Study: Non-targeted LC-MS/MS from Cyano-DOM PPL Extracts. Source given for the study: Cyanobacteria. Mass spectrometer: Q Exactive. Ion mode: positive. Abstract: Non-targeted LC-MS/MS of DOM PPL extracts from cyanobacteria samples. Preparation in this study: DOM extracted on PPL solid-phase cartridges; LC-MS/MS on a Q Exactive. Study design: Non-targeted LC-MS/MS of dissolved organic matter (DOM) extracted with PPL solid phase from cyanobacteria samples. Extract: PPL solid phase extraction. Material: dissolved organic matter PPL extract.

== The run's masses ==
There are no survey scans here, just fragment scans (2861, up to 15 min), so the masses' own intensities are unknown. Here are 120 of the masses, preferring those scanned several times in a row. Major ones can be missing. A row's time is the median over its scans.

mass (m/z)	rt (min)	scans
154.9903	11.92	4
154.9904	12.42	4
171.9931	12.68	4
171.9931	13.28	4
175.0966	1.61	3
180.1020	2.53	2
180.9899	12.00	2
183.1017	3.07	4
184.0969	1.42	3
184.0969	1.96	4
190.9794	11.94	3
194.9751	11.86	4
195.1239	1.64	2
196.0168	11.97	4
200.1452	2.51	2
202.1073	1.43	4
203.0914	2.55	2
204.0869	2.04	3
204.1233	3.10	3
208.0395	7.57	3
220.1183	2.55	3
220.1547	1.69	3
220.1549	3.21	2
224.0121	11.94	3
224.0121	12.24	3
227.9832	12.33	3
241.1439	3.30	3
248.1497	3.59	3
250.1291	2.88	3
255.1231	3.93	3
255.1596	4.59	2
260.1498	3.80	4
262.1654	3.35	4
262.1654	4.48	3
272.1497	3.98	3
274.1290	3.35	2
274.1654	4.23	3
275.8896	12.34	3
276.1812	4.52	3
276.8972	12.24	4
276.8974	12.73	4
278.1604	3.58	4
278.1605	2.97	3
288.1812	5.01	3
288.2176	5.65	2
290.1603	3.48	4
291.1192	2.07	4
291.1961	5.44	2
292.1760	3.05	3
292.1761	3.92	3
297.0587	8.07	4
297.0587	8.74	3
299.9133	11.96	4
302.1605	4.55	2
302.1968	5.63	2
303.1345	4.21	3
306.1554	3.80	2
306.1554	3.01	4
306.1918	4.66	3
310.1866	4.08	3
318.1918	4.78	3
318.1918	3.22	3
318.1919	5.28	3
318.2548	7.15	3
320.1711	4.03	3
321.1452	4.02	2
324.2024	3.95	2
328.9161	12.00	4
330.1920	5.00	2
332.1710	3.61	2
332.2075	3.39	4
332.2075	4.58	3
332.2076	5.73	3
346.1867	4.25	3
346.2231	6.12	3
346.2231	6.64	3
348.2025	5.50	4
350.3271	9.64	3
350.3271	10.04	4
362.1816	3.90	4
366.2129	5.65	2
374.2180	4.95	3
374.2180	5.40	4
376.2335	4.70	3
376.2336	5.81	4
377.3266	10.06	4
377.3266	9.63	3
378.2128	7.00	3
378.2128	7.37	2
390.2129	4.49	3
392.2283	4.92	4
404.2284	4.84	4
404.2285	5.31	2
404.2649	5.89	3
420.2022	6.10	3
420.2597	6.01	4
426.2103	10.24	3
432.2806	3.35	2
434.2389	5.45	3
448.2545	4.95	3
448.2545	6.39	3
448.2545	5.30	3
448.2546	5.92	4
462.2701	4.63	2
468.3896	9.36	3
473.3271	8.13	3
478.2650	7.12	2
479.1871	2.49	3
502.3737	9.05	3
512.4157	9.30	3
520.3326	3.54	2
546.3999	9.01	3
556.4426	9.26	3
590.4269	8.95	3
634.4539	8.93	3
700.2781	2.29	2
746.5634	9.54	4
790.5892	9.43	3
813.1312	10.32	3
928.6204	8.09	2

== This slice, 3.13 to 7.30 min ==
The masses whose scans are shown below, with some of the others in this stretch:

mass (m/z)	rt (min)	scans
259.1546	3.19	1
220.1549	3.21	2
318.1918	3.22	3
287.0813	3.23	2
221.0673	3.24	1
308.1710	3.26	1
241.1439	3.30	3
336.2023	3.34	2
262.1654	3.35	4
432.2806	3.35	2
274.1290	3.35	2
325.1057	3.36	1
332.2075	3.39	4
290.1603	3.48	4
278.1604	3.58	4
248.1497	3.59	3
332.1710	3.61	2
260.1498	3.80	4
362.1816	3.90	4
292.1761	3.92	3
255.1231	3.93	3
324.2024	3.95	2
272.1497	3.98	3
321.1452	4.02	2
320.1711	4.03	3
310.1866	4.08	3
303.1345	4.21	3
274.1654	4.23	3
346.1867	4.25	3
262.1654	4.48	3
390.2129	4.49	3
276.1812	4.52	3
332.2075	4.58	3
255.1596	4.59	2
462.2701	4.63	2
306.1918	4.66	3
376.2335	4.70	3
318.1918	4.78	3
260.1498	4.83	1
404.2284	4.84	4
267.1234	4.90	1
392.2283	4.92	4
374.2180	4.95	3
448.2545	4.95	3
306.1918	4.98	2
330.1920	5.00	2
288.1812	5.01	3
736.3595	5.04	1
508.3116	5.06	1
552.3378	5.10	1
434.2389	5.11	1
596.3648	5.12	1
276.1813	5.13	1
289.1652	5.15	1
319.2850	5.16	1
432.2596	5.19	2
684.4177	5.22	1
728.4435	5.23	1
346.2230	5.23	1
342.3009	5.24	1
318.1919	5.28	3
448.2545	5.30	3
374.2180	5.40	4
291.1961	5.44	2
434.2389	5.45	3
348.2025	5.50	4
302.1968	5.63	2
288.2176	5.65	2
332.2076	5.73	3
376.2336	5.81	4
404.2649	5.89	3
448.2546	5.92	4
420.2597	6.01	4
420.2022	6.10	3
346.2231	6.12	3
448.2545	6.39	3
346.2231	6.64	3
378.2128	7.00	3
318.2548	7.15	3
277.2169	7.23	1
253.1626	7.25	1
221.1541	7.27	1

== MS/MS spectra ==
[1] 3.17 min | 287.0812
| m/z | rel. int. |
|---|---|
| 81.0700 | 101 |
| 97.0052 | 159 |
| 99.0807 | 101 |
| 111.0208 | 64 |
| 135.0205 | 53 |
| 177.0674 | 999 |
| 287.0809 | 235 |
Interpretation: Likely CCC1(COP(C)(=O)OC)COP(C)(=O)OC1 (C9H20O6P2, [M+H]+). Estimated probability 0.78. Class: Organooxygen compounds.
Peaks: 287.0809: precursor; 177.0674: C7H14O3P+ (piece *CC1(CC)COP(C)(=O)OC1); 135.0205: C4H8O3P+; 111.0208: C2H8O3P+; 99.0807: C6H11O+; 97.0052: CH6O3P+; 81.0700: C6H9+
Chance of each structure for C9H20O6P2 [M+H]+: 78% CCC1(COP(C)(=O)OC)COP(C)(=O)OC1; 22% something else

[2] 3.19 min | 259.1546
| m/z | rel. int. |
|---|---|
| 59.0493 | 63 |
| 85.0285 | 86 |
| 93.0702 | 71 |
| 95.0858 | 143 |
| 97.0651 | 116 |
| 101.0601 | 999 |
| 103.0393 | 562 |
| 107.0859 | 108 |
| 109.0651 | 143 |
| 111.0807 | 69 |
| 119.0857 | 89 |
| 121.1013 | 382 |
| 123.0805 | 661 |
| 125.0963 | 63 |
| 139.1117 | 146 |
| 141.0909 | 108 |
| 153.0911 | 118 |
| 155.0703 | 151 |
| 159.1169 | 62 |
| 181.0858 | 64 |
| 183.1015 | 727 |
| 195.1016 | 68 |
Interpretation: Ion formula probably C13H23O5+. Estimated probability 0.61.
Peaks: 195.1016: C11H15O3+; 183.1015: C10H15O3+ (C3H8O2 lost); 181.0858: C10H13O3+; 159.1169: C12H15+; 155.0703: C8H11O3+; 153.0911: C9H13O2+; 141.0909: C8H13O2+; 139.1117: C9H15O+; 125.0963: C8H13O+; 123.0805: C8H11O+; 121.1013: C9H13+; 119.0857: C9H11+; 111.0807: C7H11O+; 109.0651: C7H9O+; 107.0859: C8H11+; 103.0393: C4H7O3+; 101.0601: C5H9O2+; 97.0651: C6H9O+; 95.0858: C7H11+; 93.0702: C7H9+; 85.0285: C4H5O2+; 59.0493: C3H7O+

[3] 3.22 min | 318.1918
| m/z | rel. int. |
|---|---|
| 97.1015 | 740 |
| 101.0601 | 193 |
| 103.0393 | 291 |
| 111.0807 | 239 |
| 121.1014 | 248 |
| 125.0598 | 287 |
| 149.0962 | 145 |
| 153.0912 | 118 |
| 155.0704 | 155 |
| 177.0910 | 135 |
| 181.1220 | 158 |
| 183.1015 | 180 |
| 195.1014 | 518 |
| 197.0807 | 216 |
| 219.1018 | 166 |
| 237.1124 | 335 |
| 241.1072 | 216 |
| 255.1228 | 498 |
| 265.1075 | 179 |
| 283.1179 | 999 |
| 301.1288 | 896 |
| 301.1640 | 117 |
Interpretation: C15H28NO6+; most likely C15H24O6 as [M+NH4]+. No structure assigned. Estimated probability 0.88.
Peaks: 301.1640: C15H25O6+ (NH3 lost); 255.1228: C13H19O5+; 241.1072: C12H17O5+; 237.1124: C13H17O4+; 219.1018: C13H15O3+; 183.1015: C10H15O3+; 181.1220: C11H17O2+; 155.0704: C8H11O3+; 153.0912: C9H13O2+; 149.0962: C10H13O+; 125.0598: C7H9O2+; 121.1014: C9H13+; 111.0807: C7H11O+; 103.0393: C4H7O3+; 101.0601: C5H9O2+; 97.1015: C7H13+

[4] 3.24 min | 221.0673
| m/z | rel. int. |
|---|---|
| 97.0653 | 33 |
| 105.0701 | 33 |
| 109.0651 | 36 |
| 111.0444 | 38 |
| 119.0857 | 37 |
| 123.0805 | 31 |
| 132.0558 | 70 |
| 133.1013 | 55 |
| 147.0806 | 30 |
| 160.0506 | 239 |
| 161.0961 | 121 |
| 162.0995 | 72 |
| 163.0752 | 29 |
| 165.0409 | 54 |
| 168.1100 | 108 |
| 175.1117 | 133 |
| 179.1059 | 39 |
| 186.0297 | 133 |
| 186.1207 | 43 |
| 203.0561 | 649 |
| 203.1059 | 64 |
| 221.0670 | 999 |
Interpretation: Tentatively 6-propionylpteridine-2,4(1H,3H)-dione, CCC(=O)c1cnc2[nH]c(=O)[nH]c(=O)c2n1 (C9H8N4O3, [M+H]+). Estimated probability 0.50. Class: Pteridines and derivatives.
Peaks: 221.0670: precursor; 203.0561: C9H7N4O2+ (H2O lost); 165.0409: C6H5N4O2+ (C3H4O lost); 160.0506: C8H6N3O+ (CH3NO2 lost); 132.0558: C7H6N3+ (C2H3NO3 lost); 111.0444: C6H7O2+; 109.0651: C7H9O+; 97.0653: C6H9O+
Chance of each structure for C9H8N4O3 [M+H]+: 50% 6-propionylpteridine-2,4(1H,3H)-dione, CCC(=O)c1cnc2[nH]c(=O)[nH]c(=O)c2n1; 50% something else

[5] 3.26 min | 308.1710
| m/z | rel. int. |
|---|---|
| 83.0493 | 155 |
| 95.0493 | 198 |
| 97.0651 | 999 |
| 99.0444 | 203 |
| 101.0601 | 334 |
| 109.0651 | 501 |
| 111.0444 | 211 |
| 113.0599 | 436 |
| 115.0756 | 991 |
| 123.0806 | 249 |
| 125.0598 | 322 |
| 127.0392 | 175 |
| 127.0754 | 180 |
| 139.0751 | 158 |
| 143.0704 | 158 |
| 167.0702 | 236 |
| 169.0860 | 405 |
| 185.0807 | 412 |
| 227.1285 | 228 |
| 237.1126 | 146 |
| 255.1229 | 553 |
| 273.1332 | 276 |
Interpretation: Ion formula probably C13H26NO7+. Estimated probability 0.75.
Peaks: 273.1332: C13H21O6+ (H2O + NH3 lost); 255.1229: C13H19O5+ (2 H2O + NH3 lost); 237.1126: C13H17O4+; 227.1285: C12H19O4+; 169.0860: C9H13O3+; 167.0702: C9H11O3+; 143.0704: C7H11O3+; 139.0751: C8H11O2+; 127.0754: C7H11O2+; 127.0392: C6H7O3+; 125.0598: C7H9O2+; 123.0806: C8H11O+; 115.0756: C6H11O2+; 113.0599: C6H9O2+; 111.0444: C6H7O2+; 109.0651: C7H9O+; 101.0601: C5H9O2+; 99.0444: C5H7O2+; 97.0651: C6H9O+; 95.0493: C6H7O+; 83.0493: C5H7O+

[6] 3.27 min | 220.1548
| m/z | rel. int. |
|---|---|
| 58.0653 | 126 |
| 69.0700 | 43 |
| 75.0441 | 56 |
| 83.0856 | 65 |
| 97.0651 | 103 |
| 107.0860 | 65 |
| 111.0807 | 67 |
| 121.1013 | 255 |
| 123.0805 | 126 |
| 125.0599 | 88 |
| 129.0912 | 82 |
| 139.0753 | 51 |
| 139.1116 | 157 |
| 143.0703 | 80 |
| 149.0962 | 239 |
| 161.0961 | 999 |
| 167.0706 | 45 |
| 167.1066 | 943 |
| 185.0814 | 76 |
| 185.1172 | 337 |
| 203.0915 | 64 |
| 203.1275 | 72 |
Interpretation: C10H22NO4+; most likely C10H18O4 as [M+NH4]+. No structure assigned. Estimated probability 0.96.
Peaks: 203.1275: C10H19O4+ (NH3 lost); 185.1172: C10H17O3+ (H2O + NH3 lost); 167.1066: C10H15O2+ (2 H2O + NH3 lost); 149.0962: C10H13O+; 143.0703: C7H11O3+; 139.1116: C9H15O+; 139.0753: C8H11O2+; 129.0912: C7H13O2+ (C3H9NO2 lost); 125.0599: C7H9O2+; 123.0805: C8H11O+; 121.1013: C9H13+; 111.0807: C7H11O+; 107.0860: C8H11+; 97.0651: C6H9O+; 83.0856: C6H11+; 75.0441: C3H7O2+; 69.0700: C5H9+

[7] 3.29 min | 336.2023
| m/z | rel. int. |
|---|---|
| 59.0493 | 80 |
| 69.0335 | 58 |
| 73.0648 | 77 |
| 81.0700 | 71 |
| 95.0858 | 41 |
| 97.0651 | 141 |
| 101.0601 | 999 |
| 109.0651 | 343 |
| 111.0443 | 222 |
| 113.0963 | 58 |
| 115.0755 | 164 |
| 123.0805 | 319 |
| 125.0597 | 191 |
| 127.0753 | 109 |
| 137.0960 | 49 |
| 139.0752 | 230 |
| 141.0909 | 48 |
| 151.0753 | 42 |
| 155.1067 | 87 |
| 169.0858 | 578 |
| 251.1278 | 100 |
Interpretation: C15H30NO7+; most likely C15H26O7 as [M+NH4]+. No structure assigned. Estimated probability 0.86.
Peaks: 251.1278: C14H19O4+; 169.0858: C9H13O3+; 155.1067: C9H15O2+; 151.0753: C9H11O2+; 141.0909: C8H13O2+; 139.0752: C8H11O2+; 137.0960: C9H13O+; 127.0753: C7H11O2+; 125.0597: C7H9O2+; 123.0805: C8H11O+; 115.0755: C6H11O2+; 113.0963: C7H13O+; 111.0443: C6H7O2+; 109.0651: C7H9O+; 101.0601: C5H9O2+; 97.0651: C6H9O+; 95.0858: C7H11+; 81.0700: C6H9+; 73.0648: C4H9O+; 69.0335: C4H5O+; 59.0493: C3H7O+

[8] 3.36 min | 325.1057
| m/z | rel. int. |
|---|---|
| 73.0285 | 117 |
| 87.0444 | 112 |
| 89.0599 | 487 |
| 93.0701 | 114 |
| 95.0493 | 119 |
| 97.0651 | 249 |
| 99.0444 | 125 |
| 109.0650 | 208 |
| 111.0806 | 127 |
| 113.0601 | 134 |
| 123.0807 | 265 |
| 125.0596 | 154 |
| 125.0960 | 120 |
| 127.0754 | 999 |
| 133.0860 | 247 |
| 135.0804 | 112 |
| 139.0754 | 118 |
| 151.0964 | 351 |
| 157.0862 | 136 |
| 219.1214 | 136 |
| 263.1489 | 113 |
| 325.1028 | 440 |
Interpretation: Ion formula probably C14H22KO6+. This ion alone may not settle the call. Estimated probability 0.60.
Peaks: 325.1028: precursor; 157.0862: C8H13O3+; 151.0964: C6H15O4+; 139.0754: C8H11O2+; 135.0804: C9H11O+; 133.0860: C6H13O3+; 127.0754: C7H11O2+; 125.0960: C8H13O+; 125.0596: C7H9O2+; 123.0807: C8H11O+; 113.0601: C6H9O2+; 111.0806: C7H11O+; 109.0650: C7H9O+; 99.0444: C5H7O2+; 97.0651: C6H9O+; 95.0493: C6H7O+; 93.0701: C7H9+; 89.0599: C4H9O2+; 87.0444: C4H7O2+; 73.0285: C3H5O2+

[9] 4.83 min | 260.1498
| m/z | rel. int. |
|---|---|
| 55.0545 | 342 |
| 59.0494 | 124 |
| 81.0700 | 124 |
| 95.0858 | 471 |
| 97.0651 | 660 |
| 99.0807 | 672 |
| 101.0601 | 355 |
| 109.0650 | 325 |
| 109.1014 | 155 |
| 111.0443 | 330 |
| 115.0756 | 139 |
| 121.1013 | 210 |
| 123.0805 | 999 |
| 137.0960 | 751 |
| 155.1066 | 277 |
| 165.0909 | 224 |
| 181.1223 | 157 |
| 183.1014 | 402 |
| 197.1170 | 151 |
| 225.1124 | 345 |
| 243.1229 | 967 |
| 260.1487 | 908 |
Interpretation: Ion formula probably C12H22NO5+. Estimated probability 0.64.
Peaks: 260.1487: precursor; 243.1229: C12H19O5+ (NH3 lost); 225.1124: C12H17O4+ (H2O + NH3 lost); 197.1170: C11H17O3+ (CH5NO2 lost); 183.1014: C10H15O3+ (C2H7NO2 lost); 181.1223: C11H17O2+ (CH5NO3 lost); 165.0909: C10H13O2+; 155.1066: C9H15O2+; 137.0960: C9H13O+; 123.0805: C8H11O+; 121.1013: C9H13+; 115.0756: C6H11O2+; 111.0443: C6H7O2+; 109.1014: C8H13+; 109.0650: C7H9O+; 101.0601: C5H9O2+; 99.0807: C6H11O+; 97.0651: C6H9O+; 95.0858: C7H11+; 81.0700: C6H9+; 59.0494: C3H7O+; 55.0545: C4H7+

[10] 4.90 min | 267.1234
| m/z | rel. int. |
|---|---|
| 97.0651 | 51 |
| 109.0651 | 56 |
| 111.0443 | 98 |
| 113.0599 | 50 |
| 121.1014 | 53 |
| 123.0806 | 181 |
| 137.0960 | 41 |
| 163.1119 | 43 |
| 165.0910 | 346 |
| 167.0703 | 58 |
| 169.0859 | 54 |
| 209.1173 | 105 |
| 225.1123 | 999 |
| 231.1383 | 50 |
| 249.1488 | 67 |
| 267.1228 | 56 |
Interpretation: C14H19O5+; most likely C14H18O5 as [M+H]+. No structure assigned. Estimated probability 0.85.
Peaks: 267.1228: precursor; 225.1123: C12H17O4+ (C2H2O lost); 209.1173: C12H17O3+ (C2H2O2 lost); 169.0859: C9H13O3+ (C5H6O2 lost); 167.0703: C9H11O3+; 165.0910: C10H13O2+; 163.1119: C11H15O+; 137.0960: C9H13O+; 123.0806: C8H11O+; 121.1014: C9H13+; 113.0599: C6H9O2+; 111.0443: C6H7O2+; 109.0651: C7H9O+; 97.0651: C6H9O+

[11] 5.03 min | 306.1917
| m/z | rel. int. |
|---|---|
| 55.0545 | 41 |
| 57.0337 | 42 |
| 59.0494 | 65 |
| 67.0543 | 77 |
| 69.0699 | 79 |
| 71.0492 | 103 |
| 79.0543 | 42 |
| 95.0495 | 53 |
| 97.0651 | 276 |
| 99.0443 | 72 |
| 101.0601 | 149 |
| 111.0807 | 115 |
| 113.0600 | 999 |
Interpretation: C14H28NO6+; most likely C14H24O6 as [M+NH4]+. No structure assigned. Estimated probability 0.79.
Peaks: 113.0600: C6H9O2+; 111.0807: C7H11O+; 101.0601: C5H9O2+; 99.0443: C5H7O2+; 97.0651: C6H9O+; 95.0495: C6H7O+; 79.0543: C6H7+; 71.0492: C4H7O+; 69.0699: C5H9+; 67.0543: C5H7+; 59.0494: C3H7O+; 57.0337: C3H5O+; 55.0545: C4H7+

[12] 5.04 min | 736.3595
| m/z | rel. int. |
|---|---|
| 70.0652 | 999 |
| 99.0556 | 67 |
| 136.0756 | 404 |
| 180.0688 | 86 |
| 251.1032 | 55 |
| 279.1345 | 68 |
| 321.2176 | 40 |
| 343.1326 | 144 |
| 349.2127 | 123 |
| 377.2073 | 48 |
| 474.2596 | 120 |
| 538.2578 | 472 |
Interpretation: Ion formula probably C35H54N5O10S+. Estimated probability 0.65.
Peaks: 377.2073: C20H29N2O5+; 349.2127: C19H29N2O4+; 321.2176: C18H29N2O3+; 279.1345: C14H19N2O4+; 251.1032: C12H15N2O4+; 180.0688: C6H14NO3S+; 136.0756: C8H10NO+; 99.0556: C4H7N2O+; 70.0652: C4H8N+

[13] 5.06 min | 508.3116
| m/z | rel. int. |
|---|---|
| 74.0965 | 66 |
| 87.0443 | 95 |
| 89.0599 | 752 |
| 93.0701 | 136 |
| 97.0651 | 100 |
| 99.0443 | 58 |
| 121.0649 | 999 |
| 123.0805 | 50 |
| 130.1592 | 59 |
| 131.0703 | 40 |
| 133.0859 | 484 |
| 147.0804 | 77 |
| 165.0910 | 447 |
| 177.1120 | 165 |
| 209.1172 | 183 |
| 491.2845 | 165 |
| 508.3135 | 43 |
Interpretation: Likely OCCOCCOCCOCCOCCOCCOCCOCCOCCOc1ccccc1 (C24H42O10, [M+NH4]+). Estimated probability 0.75. Class: Phenol ethers.
Peaks: 508.3135: precursor; 491.2845: C24H43O10+ (NH3 lost); 209.1172: C12H17O3+ (piece *CCOCCOCCOc1ccccc1); 177.1120: C8H17O4+ (piece *CCOCCOCCOCCO); 165.0910: C10H13O2+ (piece *CCOCCOc1ccccc1); 147.0804: C10H11O+; 133.0859: C6H13O3+ (piece *CCOCCOCCO); 131.0703: C6H11O3+; 123.0805: C8H11O+ (piece *CCOc1ccccc1); 121.0649: C8H9O+ (piece *CCOc1ccccc1); 99.0443: C5H7O2+; 97.0651: C6H9O+; 93.0701: C7H9+; 89.0599: C4H9O2+ (piece *CCOCCO); 87.0443: C4H7O2+
Chance of each structure for C24H42O10 [M+NH4]+: 75% OCCOCCOCCOCCOCCOCCOCCOCCOCCOc1ccccc1; 25% something else

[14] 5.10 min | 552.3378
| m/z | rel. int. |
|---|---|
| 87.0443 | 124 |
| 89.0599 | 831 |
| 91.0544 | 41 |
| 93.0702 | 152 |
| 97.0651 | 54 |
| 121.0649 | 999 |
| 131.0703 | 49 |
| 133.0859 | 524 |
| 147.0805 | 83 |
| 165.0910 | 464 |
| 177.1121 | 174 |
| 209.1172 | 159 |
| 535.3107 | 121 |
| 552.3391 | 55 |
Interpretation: Likely OCCOCCOCCOCCOCCOCCOCCOCCOCCOCCOc1ccccc1 (C26H46O11, [M+NH4]+). Estimated probability 0.74. Class: Phenol ethers.
Peaks: 552.3391: precursor; 535.3107: C26H47O11+ (NH3 lost); 209.1172: C12H17O3+ (piece *CCOCCOCCOc1ccccc1); 177.1121: C8H17O4+ (piece *CCOCCOCCOCCO); 165.0910: C10H13O2+ (piece *CCOCCOc1ccccc1); 147.0805: C10H11O+; 133.0859: C6H13O3+ (piece *CCOCCOCCO); 131.0703: C6H11O3+; 121.0649: C8H9O+ (piece *CCOc1ccccc1); 97.0651: C6H9O+; 93.0702: C7H9+; 91.0544: C7H7+; 89.0599: C4H9O2+ (piece *CCOCCO); 87.0443: C4H7O2+
Chance of each structure for C26H46O11 [M+NH4]+: 74% OCCOCCOCCOCCOCCOCCOCCOCCOCCOCCOc1ccccc1; 26% something else

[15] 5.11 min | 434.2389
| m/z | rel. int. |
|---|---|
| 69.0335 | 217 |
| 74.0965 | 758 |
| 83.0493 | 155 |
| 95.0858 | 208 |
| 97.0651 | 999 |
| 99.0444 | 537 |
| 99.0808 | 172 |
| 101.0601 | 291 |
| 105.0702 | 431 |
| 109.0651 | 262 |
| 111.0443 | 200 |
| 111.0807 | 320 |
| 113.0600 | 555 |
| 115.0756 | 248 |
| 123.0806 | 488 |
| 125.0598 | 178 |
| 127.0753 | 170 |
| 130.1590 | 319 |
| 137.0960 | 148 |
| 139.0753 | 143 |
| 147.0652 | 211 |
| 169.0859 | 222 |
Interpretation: Ion formula probably C20H36NO9+. Estimated probability 0.62.
Peaks: 169.0859: C9H13O3+; 147.0652: C6H11O4+; 139.0753: C8H11O2+; 137.0960: C9H13O+; 127.0753: C7H11O2+; 125.0598: C7H9O2+; 123.0806: C8H11O+; 115.0756: C6H11O2+; 113.0600: C6H9O2+; 111.0807: C7H11O+; 111.0443: C6H7O2+; 109.0651: C7H9O+; 105.0702: C8H9+; 101.0601: C5H9O2+; 99.0808: C6H11O+; 99.0444: C5H7O2+; 97.0651: C6H9O+; 95.0858: C7H11+; 83.0493: C5H7O+; 69.0335: C4H5O+

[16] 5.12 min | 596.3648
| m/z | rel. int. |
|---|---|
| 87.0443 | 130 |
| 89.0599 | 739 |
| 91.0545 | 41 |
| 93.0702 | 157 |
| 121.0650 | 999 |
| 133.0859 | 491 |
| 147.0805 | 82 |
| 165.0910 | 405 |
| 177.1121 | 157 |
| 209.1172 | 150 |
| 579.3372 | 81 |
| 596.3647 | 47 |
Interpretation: Likely OCCOCCOCCOCCOCCOCCOCCOCCOCCOCCOCCOc1ccccc1 (C28H50O12, [M+NH4]+). Estimated probability 0.77.
Peaks: 596.3647: precursor; 579.3372: C28H51O12+ (NH3 lost); 209.1172: C12H17O3+ (piece *CCOCCOCCOc1ccccc1); 177.1121: C8H17O4+ (piece *CCOCCOCCOCCO); 165.0910: C10H13O2+ (piece *CCOCCOc1ccccc1); 147.0805: C10H11O+; 133.0859: C6H13O3+ (piece *CCOCCOCCO); 121.0650: C8H9O+ (piece *CCOc1ccccc1); 93.0702: C7H9+; 91.0545: C7H7+; 89.0599: C4H9O2+ (piece *CCOCCO); 87.0443: C4H7O2+
Chance of each structure for C28H50O12 [M+NH4]+: 77% OCCOCCOCCOCCOCCOCCOCCOCCOCCOCCOCCOc1ccccc1; 23% something else

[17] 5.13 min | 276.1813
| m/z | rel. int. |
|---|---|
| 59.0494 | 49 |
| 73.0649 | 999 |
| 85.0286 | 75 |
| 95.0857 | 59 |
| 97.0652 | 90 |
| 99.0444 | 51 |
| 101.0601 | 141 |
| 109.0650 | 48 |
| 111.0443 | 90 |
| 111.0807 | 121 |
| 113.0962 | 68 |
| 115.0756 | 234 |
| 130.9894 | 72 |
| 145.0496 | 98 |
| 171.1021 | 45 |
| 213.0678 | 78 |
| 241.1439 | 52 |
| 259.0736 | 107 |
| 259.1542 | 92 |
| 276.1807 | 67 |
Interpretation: C13H26NO5+; most likely C13H22O5 as [M+NH4]+. No structure assigned. Estimated probability 0.87.
Peaks: 276.1807: precursor; 259.1542: C13H23O5+ (NH3 lost); 241.1439: C13H21O4+ (H2O + NH3 lost); 171.1021: C9H15O3+; 145.0496: C6H9O4+; 115.0756: C6H11O2+; 113.0962: C7H13O+; 111.0807: C7H11O+; 111.0443: C6H7O2+; 109.0650: C7H9O+; 101.0601: C5H9O2+; 99.0444: C5H7O2+; 97.0652: C6H9O+; 95.0857: C7H11+; 85.0286: C4H5O2+; 73.0649: C4H9O+; 59.0494: C3H7O+

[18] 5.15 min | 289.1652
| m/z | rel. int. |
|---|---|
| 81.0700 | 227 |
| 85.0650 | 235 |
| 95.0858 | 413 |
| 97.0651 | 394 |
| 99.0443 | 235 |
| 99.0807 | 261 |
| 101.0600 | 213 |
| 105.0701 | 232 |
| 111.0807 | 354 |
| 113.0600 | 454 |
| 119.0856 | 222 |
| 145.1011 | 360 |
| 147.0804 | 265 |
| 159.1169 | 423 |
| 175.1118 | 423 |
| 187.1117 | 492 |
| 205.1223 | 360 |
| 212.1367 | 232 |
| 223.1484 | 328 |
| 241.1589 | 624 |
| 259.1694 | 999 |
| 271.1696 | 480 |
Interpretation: Ion formula probably C14H25O6+. A better scan would help confirm this. Estimated probability 0.71.
Peaks: 205.1223: C13H17O2+; 187.1117: C13H15O+; 175.1118: C12H15O+; 159.1169: C12H15+; 147.0804: C10H11O+; 145.1011: C11H13+; 119.0856: C9H11+; 113.0600: C6H9O2+; 111.0807: C7H11O+; 105.0701: C8H9+; 101.0600: C5H9O2+; 99.0807: C6H11O+; 99.0443: C5H7O2+; 97.0651: C6H9O+; 95.0858: C7H11+; 85.0650: C5H9O+; 81.0700: C6H9+

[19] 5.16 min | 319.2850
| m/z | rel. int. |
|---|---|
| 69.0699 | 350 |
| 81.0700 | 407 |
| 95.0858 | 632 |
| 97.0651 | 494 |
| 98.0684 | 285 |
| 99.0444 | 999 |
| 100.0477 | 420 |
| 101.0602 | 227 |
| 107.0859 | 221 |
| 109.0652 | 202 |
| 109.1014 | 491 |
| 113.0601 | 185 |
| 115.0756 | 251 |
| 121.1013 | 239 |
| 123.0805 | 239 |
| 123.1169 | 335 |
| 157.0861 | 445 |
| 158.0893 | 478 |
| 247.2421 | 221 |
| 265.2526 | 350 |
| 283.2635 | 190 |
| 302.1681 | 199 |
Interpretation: C18H39O4+; most likely C18H38O4 as [M+H]+. No structure assigned. A better scan would help confirm this. Estimated probability 0.87.
Peaks: 283.2635: C18H35O2+ (2 H2O lost); 265.2526: C18H33O+ (3 H2O lost); 247.2421: C18H31+; 123.1169: C9H15+; 123.0805: C8H11O+; 121.1013: C9H13+; 115.0756: C6H11O2+; 113.0601: C6H9O2+; 109.1014: C8H13+; 109.0652: C7H9O+; 107.0859: C8H11+; 101.0602: C5H9O2+; 99.0444: C5H7O2+; 97.0651: C6H9O+; 95.0858: C7H11+; 81.0700: C6H9+; 69.0699: C5H9+

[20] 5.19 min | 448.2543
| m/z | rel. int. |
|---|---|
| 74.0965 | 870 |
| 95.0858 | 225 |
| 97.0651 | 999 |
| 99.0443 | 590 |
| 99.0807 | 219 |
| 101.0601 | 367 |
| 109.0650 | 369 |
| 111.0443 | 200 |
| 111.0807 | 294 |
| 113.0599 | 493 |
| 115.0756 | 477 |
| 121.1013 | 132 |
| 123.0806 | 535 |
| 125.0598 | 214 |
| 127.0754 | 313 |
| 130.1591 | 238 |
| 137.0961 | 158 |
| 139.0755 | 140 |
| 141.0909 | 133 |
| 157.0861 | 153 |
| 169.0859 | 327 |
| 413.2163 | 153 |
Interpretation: Ion formula probably C21H38NO9+. This ion alone may not settle the call. Estimated probability 0.76.
Peaks: 413.2163: C21H33O8+ (H2O + NH3 lost); 169.0859: C9H13O3+; 157.0861: C8H13O3+; 141.0909: C8H13O2+; 139.0755: C8H11O2+; 137.0961: C9H13O+; 130.1591: C8H20N+; 127.0754: C7H11O2+; 125.0598: C7H9O2+; 123.0806: C8H11O+; 121.1013: C9H13+; 115.0756: C6H11O2+; 113.0599: C6H9O2+; 111.0807: C7H11O+; 111.0443: C6H7O2+; 109.0650: C7H9O+; 101.0601: C5H9O2+; 99.0807: C6H11O+; 99.0443: C5H7O2+; 97.0651: C6H9O+; 95.0858: C7H11+; 74.0965: C4H12N+

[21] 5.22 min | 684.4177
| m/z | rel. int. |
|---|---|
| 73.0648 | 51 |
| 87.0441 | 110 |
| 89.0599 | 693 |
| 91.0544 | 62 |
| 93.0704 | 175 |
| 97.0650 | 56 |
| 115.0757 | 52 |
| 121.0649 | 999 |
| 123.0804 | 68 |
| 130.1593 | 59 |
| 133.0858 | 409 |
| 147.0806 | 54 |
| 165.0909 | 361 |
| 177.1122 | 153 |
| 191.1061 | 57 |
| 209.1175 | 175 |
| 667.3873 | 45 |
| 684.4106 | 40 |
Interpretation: Tentatively OCCOCCOCCOCCOCCOCCOCCOCCOCCOCCOCCOCCOCCOc1ccccc1 (C32H58O14, [M+NH4]+). Estimated probability 0.59. Class: Phenol ethers.
Peaks: 684.4106: precursor; 667.3873: C32H59O14+ (NH3 lost); 209.1175: C12H17O3+; 191.1061: C12H15O2+; 177.1122: C8H17O4+; 165.0909: C10H13O2+; 147.0806: C10H11O+; 133.0858: C6H13O3+; 123.0804: C8H11O+; 121.0649: C8H9O+; 115.0757: C6H11O2+; 97.0650: C6H9O+; 93.0704: C7H9+; 91.0544: C7H7+; 89.0599: C4H9O2+; 87.0441: C4H7O2+; 73.0648: C4H9O+
Chance of each structure for C32H58O14 [M+NH4]+: 59% OCCOCCOCCOCCOCCOCCOCCOCCOCCOCCOCCOCCOCCOc1ccccc1; 41% something else

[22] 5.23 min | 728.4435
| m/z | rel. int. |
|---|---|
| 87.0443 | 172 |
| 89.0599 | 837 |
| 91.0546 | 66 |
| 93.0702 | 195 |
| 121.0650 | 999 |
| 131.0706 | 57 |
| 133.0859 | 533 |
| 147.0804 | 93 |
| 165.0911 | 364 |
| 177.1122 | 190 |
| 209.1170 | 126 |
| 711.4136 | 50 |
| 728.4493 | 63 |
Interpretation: Tentatively OCCOCCOCCOCCOCCOCCOCCOCCOCCOCCOCCOCCOCCOCCOc1ccccc1 (C34H62O15, [M+NH4]+). Estimated probability 0.64. Class: Phenol ethers.
Peaks: 728.4493: precursor; 711.4136: C34H63O15+ (NH3 lost); 209.1170: C12H17O3+; 177.1122: C8H17O4+; 165.0911: C10H13O2+; 147.0804: C10H11O+; 133.0859: C6H13O3+; 131.0706: C6H11O3+; 121.0650: C8H9O+; 93.0702: C7H9+; 91.0546: C7H7+; 89.0599: C4H9O2+; 87.0443: C4H7O2+
Chance of each structure for C34H62O15 [M+NH4]+: 64% OCCOCCOCCOCCOCCOCCOCCOCCOCCOCCOCCOCCOCCOCCOc1ccccc1; 36% something else

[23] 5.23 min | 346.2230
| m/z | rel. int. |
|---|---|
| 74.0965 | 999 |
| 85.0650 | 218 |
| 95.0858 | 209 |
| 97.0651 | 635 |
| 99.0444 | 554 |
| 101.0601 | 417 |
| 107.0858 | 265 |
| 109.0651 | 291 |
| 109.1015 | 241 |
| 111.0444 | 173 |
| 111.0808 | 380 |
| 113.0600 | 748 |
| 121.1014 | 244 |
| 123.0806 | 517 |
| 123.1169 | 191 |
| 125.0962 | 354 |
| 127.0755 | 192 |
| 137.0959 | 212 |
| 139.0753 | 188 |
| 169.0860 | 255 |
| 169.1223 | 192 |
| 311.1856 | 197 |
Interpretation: Ion formula probably C17H32NO6+. A better scan would help confirm this. Estimated probability 0.76.
Peaks: 311.1856: C17H27O5+ (H2O + NH3 lost); 169.1223: C10H17O2+; 169.0860: C9H13O3+; 139.0753: C8H11O2+; 137.0959: C9H13O+; 127.0755: C7H11O2+; 125.0962: C8H13O+; 123.1169: C9H15+; 123.0806: C8H11O+; 121.1014: C9H13+; 113.0600: C6H9O2+; 111.0808: C7H11O+; 111.0444: C6H7O2+; 109.1015: C8H13+; 109.0651: C7H9O+; 107.0858: C8H11+; 101.0601: C5H9O2+; 99.0444: C5H7O2+; 97.0651: C6H9O+; 95.0858: C7H11+; 85.0650: C5H9O+; 74.0965: C4H12N+

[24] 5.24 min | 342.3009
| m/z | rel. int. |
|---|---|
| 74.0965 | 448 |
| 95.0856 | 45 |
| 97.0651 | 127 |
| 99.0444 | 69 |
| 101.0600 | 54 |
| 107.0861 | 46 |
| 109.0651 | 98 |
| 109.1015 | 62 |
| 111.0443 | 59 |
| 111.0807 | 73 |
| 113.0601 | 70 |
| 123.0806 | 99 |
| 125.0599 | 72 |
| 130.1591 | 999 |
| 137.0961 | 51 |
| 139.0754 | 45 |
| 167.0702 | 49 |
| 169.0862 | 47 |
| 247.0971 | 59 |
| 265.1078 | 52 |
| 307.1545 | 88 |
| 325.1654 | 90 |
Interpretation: C20H40NO3+; most likely C20H39NO3 as [M+H]+. No structure assigned. Estimated probability 0.81.
Peaks: 169.0862: C9H13O3+; 139.0754: C8H11O2+; 137.0961: C9H13O+; 130.1591: C8H20N+; 125.0599: C7H9O2+; 123.0806: C8H11O+; 113.0601: C6H9O2+; 111.0807: C7H11O+; 111.0443: C6H7O2+; 109.1015: C8H13+; 109.0651: C7H9O+; 107.0861: C8H11+; 101.0600: C5H9O2+; 99.0444: C5H7O2+; 97.0651: C6H9O+; 95.0856: C7H11+; 74.0965: C4H12N+
Chance of each structure for C20H39NO3 [M+H]+: 16% 12-(dibutylamino)-12-oxododecanoic acid, CCCCN(CCCC)C(=O)CCCCCCCCCCC(=O)O; 3% 12-(octylamino)-12-oxododecanoic acid, CCCCCCCCNC(=O)CCCCCCCCCCC(=O)O; 81% something else

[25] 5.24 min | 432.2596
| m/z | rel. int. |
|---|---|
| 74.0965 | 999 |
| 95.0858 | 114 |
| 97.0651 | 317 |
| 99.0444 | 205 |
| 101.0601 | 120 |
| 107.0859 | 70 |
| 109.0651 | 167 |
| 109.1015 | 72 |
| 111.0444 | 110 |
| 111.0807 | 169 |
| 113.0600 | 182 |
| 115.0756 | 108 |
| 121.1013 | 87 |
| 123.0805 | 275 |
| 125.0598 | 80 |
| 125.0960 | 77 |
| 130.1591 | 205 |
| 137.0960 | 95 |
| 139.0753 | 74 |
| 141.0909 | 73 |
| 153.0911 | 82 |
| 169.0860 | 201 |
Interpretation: Ion formula probably C21H38NO8+. Estimated probability 0.89.
Peaks: 169.0860: C9H13O3+; 153.0911: C9H13O2+; 141.0909: C8H13O2+; 139.0753: C8H11O2+; 137.0960: C9H13O+; 125.0960: C8H13O+; 125.0598: C7H9O2+; 123.0805: C8H11O+; 121.1013: C9H13+; 115.0756: C6H11O2+; 113.0600: C6H9O2+; 111.0807: C7H11O+; 111.0444: C6H7O2+; 109.1015: C8H13+; 109.0651: C7H9O+; 107.0859: C8H11+; 101.0601: C5H9O2+; 99.0444: C5H7O2+; 97.0651: C6H9O+; 95.0858: C7H11+

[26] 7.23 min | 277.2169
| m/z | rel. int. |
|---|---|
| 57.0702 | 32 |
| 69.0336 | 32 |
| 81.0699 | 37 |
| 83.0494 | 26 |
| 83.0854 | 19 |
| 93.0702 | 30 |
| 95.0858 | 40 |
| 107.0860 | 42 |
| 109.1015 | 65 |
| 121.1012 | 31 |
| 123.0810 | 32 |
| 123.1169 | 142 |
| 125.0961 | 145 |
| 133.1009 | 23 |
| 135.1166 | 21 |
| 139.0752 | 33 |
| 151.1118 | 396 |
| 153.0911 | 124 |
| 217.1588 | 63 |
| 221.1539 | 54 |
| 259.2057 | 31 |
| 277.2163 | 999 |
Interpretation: Ion formula C18H29O2+; adduct and structure open. Estimated probability 1.00. Class: Prenol lipids. Possibly formed in the source.
Peaks: 277.2163: precursor; 259.2057: C18H27O+ (H2O lost); 221.1539: C14H21O2+ (C4H8 lost); 217.1588: C15H21O+ (C3H8O lost); 153.0911: C9H13O2+; 151.1118: C10H15O+; 139.0752: C8H11O2+; 135.1166: C10H15+; 133.1009: C10H13+; 125.0961: C8H13O+; 123.1169: C9H15+; 123.0810: C8H11O+; 121.1012: C9H13+; 109.1015: C8H13+; 107.0860: C8H11+; 95.0858: C7H11+; 93.0702: C7H9+; 83.0854: C6H11+; 83.0494: C5H7O+; 81.0699: C6H9+; 69.0336: C4H5O+; 57.0702: C4H9+

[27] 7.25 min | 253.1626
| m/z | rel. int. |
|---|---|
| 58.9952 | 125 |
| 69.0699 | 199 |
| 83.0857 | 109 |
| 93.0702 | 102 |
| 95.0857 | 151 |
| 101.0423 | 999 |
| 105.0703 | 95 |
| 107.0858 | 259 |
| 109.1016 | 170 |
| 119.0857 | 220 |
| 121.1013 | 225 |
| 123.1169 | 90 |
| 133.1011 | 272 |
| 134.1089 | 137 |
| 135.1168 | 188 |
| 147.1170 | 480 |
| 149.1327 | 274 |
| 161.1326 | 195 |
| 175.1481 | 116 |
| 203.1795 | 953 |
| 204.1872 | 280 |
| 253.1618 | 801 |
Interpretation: Ion formula probably C15H25OS+. Estimated probability 0.75.
Peaks: 253.1618: precursor; 204.1872: C15H24+•; 203.1795: C15H23+ (H2OS lost); 175.1481: C13H19+ (C2H6OS lost); 161.1326: C12H17+ (C3H8OS lost); 149.1327: C11H17+; 147.1170: C11H15+; 135.1168: C10H15+; 134.1089: C10H14+•; 133.1011: C10H13+; 123.1169: C9H15+; 121.1013: C9H13+; 119.0857: C9H11+; 109.1016: C8H13+; 107.0858: C8H11+; 105.0703: C8H9+; 101.0423: C5H9S+; 95.0857: C7H11+; 93.0702: C7H9+; 83.0857: C6H11+; 69.0699: C5H9+; 58.9952: C2H3S+

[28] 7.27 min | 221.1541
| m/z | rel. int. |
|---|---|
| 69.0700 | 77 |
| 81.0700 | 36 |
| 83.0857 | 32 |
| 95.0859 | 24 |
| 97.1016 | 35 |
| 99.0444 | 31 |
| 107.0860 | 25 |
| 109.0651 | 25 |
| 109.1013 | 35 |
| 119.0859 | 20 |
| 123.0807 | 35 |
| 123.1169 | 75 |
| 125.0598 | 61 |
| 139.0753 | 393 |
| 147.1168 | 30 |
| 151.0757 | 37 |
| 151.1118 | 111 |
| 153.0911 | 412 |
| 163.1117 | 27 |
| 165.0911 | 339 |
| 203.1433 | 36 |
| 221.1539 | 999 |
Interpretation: Ion formula C14H21O2+; adduct and structure open. Estimated probability 1.00.
Peaks: 221.1539: precursor; 203.1433: C14H19O+ (H2O lost); 165.0911: C10H13O2+ (C4H8 lost); 163.1117: C11H15O+ (C3H6O lost); 153.0911: C9H13O2+ (C5H8 lost); 151.1118: C10H15O+ (C4H6O lost); 151.0757: C9H11O2+ (C5H10 lost); 147.1168: C11H15+ (C3H6O2 lost); 139.0753: C8H11O2+ (C6H10 lost); 125.0598: C7H9O2+ (C7H12 lost); 123.1169: C9H15+ (C5H6O2 lost); 123.0807: C8H11O+ (C6H10O lost); 119.0859: C9H11+; 109.1013: C8H13+; 109.0651: C7H9O+; 107.0860: C8H11+; 99.0444: C5H7O2+; 97.1016: C7H13+; 95.0859: C7H11+; 83.0857: C6H11+; 81.0700: C6H9+; 69.0700: C5H9+

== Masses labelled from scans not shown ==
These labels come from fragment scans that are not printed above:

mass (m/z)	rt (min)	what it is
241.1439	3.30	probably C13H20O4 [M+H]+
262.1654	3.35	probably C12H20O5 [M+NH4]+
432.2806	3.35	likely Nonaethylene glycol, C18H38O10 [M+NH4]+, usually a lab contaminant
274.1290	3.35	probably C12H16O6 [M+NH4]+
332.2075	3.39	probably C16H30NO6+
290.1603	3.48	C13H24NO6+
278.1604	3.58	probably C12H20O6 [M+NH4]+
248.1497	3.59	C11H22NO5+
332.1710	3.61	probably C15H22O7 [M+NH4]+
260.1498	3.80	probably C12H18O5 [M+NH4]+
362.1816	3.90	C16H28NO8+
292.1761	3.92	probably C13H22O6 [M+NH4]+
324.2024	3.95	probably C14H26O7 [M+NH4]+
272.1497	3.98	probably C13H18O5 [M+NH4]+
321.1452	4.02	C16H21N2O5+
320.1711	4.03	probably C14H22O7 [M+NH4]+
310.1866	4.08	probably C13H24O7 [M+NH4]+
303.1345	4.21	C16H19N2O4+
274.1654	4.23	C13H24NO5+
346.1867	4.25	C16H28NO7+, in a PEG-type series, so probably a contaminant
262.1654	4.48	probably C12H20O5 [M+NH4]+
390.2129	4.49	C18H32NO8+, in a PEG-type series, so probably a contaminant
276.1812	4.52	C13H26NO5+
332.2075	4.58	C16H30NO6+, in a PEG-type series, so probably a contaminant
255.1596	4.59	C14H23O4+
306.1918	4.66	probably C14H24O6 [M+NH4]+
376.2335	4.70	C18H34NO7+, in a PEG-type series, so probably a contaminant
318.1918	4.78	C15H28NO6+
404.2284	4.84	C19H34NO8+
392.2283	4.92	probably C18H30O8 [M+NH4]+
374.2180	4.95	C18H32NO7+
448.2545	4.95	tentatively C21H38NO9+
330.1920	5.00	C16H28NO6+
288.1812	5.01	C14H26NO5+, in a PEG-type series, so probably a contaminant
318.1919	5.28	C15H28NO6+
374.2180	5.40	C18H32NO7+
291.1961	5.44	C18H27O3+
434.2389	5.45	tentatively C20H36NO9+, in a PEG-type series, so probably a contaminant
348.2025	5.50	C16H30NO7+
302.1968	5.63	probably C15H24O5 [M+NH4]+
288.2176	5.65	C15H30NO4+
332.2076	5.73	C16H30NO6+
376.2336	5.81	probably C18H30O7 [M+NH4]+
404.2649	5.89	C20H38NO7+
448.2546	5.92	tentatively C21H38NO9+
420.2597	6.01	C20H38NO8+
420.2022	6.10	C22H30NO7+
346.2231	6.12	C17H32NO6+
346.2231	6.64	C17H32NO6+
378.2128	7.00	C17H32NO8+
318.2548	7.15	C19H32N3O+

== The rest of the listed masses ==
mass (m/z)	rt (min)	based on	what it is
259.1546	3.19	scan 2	tentatively C13H23O5+
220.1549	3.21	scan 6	probably C10H18O4 [M+NH4]+
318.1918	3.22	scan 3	probably C15H24O6 [M+NH4]+
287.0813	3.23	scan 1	likely CCC1(COP(C)(=O)OC)COP(C)(=O)OC1, C9H20O6P2 [M+H]+, usually a lab contaminant
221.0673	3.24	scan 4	tentatively 6-propionylpteridine-2,4(1H,3H)-dione, C9H8N4O3 [M+H]+
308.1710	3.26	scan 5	tentatively C13H26NO7+
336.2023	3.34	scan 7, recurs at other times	probably C15H26O7 [M+NH4]+ (perhaps background, or a peak's tail)
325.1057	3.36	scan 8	tentatively C14H22KO6+
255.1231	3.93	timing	probably [M+H]+ of the molecule that gives 272.1497 (C13H18O5)
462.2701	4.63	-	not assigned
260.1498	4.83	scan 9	tentatively C12H22NO5+
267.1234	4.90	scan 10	probably C14H18O5 [M+H]+
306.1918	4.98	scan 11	probably C14H24O6 [M+NH4]+
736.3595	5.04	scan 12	tentatively C35H54N5O10S+
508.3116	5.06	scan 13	likely OCCOCCOCCOCCOCCOCCOCCOCCOCCOc1ccccc1, C24H42O10 [M+NH4]+, usually a lab contaminant
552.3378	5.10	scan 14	likely OCCOCCOCCOCCOCCOCCOCCOCCOCCOCCOc1ccccc1, C26H46O11 [M+NH4]+, usually a lab contaminant
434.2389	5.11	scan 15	tentatively C20H36NO9+, in a PEG-type series, so probably a contaminant
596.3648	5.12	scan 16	likely OCCOCCOCCOCCOCCOCCOCCOCCOCCOCCOCCOc1ccccc1, C28H50O12 [M+NH4]+, usually a lab contaminant
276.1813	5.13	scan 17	probably C13H22O5 [M+NH4]+
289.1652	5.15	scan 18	tentatively C14H25O6+
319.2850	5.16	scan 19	probably C18H38O4 [M+H]+
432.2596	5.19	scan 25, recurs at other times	tentatively C21H38NO8+ (perhaps background, or a peak's tail)
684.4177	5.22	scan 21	tentatively OCCOCCOCCOCCOCCOCCOCCOCCOCCOCCOCCOCCOCCOc1ccccc1, C32H58O14 [M+NH4]+, usually a lab contaminant
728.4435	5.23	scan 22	tentatively OCCOCCOCCOCCOCCOCCOCCOCCOCCOCCOCCOCCOCCOCCOc1ccccc1, C34H62O15 [M+NH4]+, usually a lab contaminant
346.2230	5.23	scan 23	tentatively C17H32NO6+
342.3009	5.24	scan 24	probably C20H39NO3 [M+H]+
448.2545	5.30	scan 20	tentatively C21H38NO9+
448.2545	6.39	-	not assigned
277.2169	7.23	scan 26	C18H29O2+
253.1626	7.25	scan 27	tentatively C15H25OS+
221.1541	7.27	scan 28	C14H21O2+

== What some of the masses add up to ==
- At 3.98 min, 2 masses probably come from one molecule, C13H18O5: 272.1497 [M+NH4]+ and 255.1231 [M+H]+.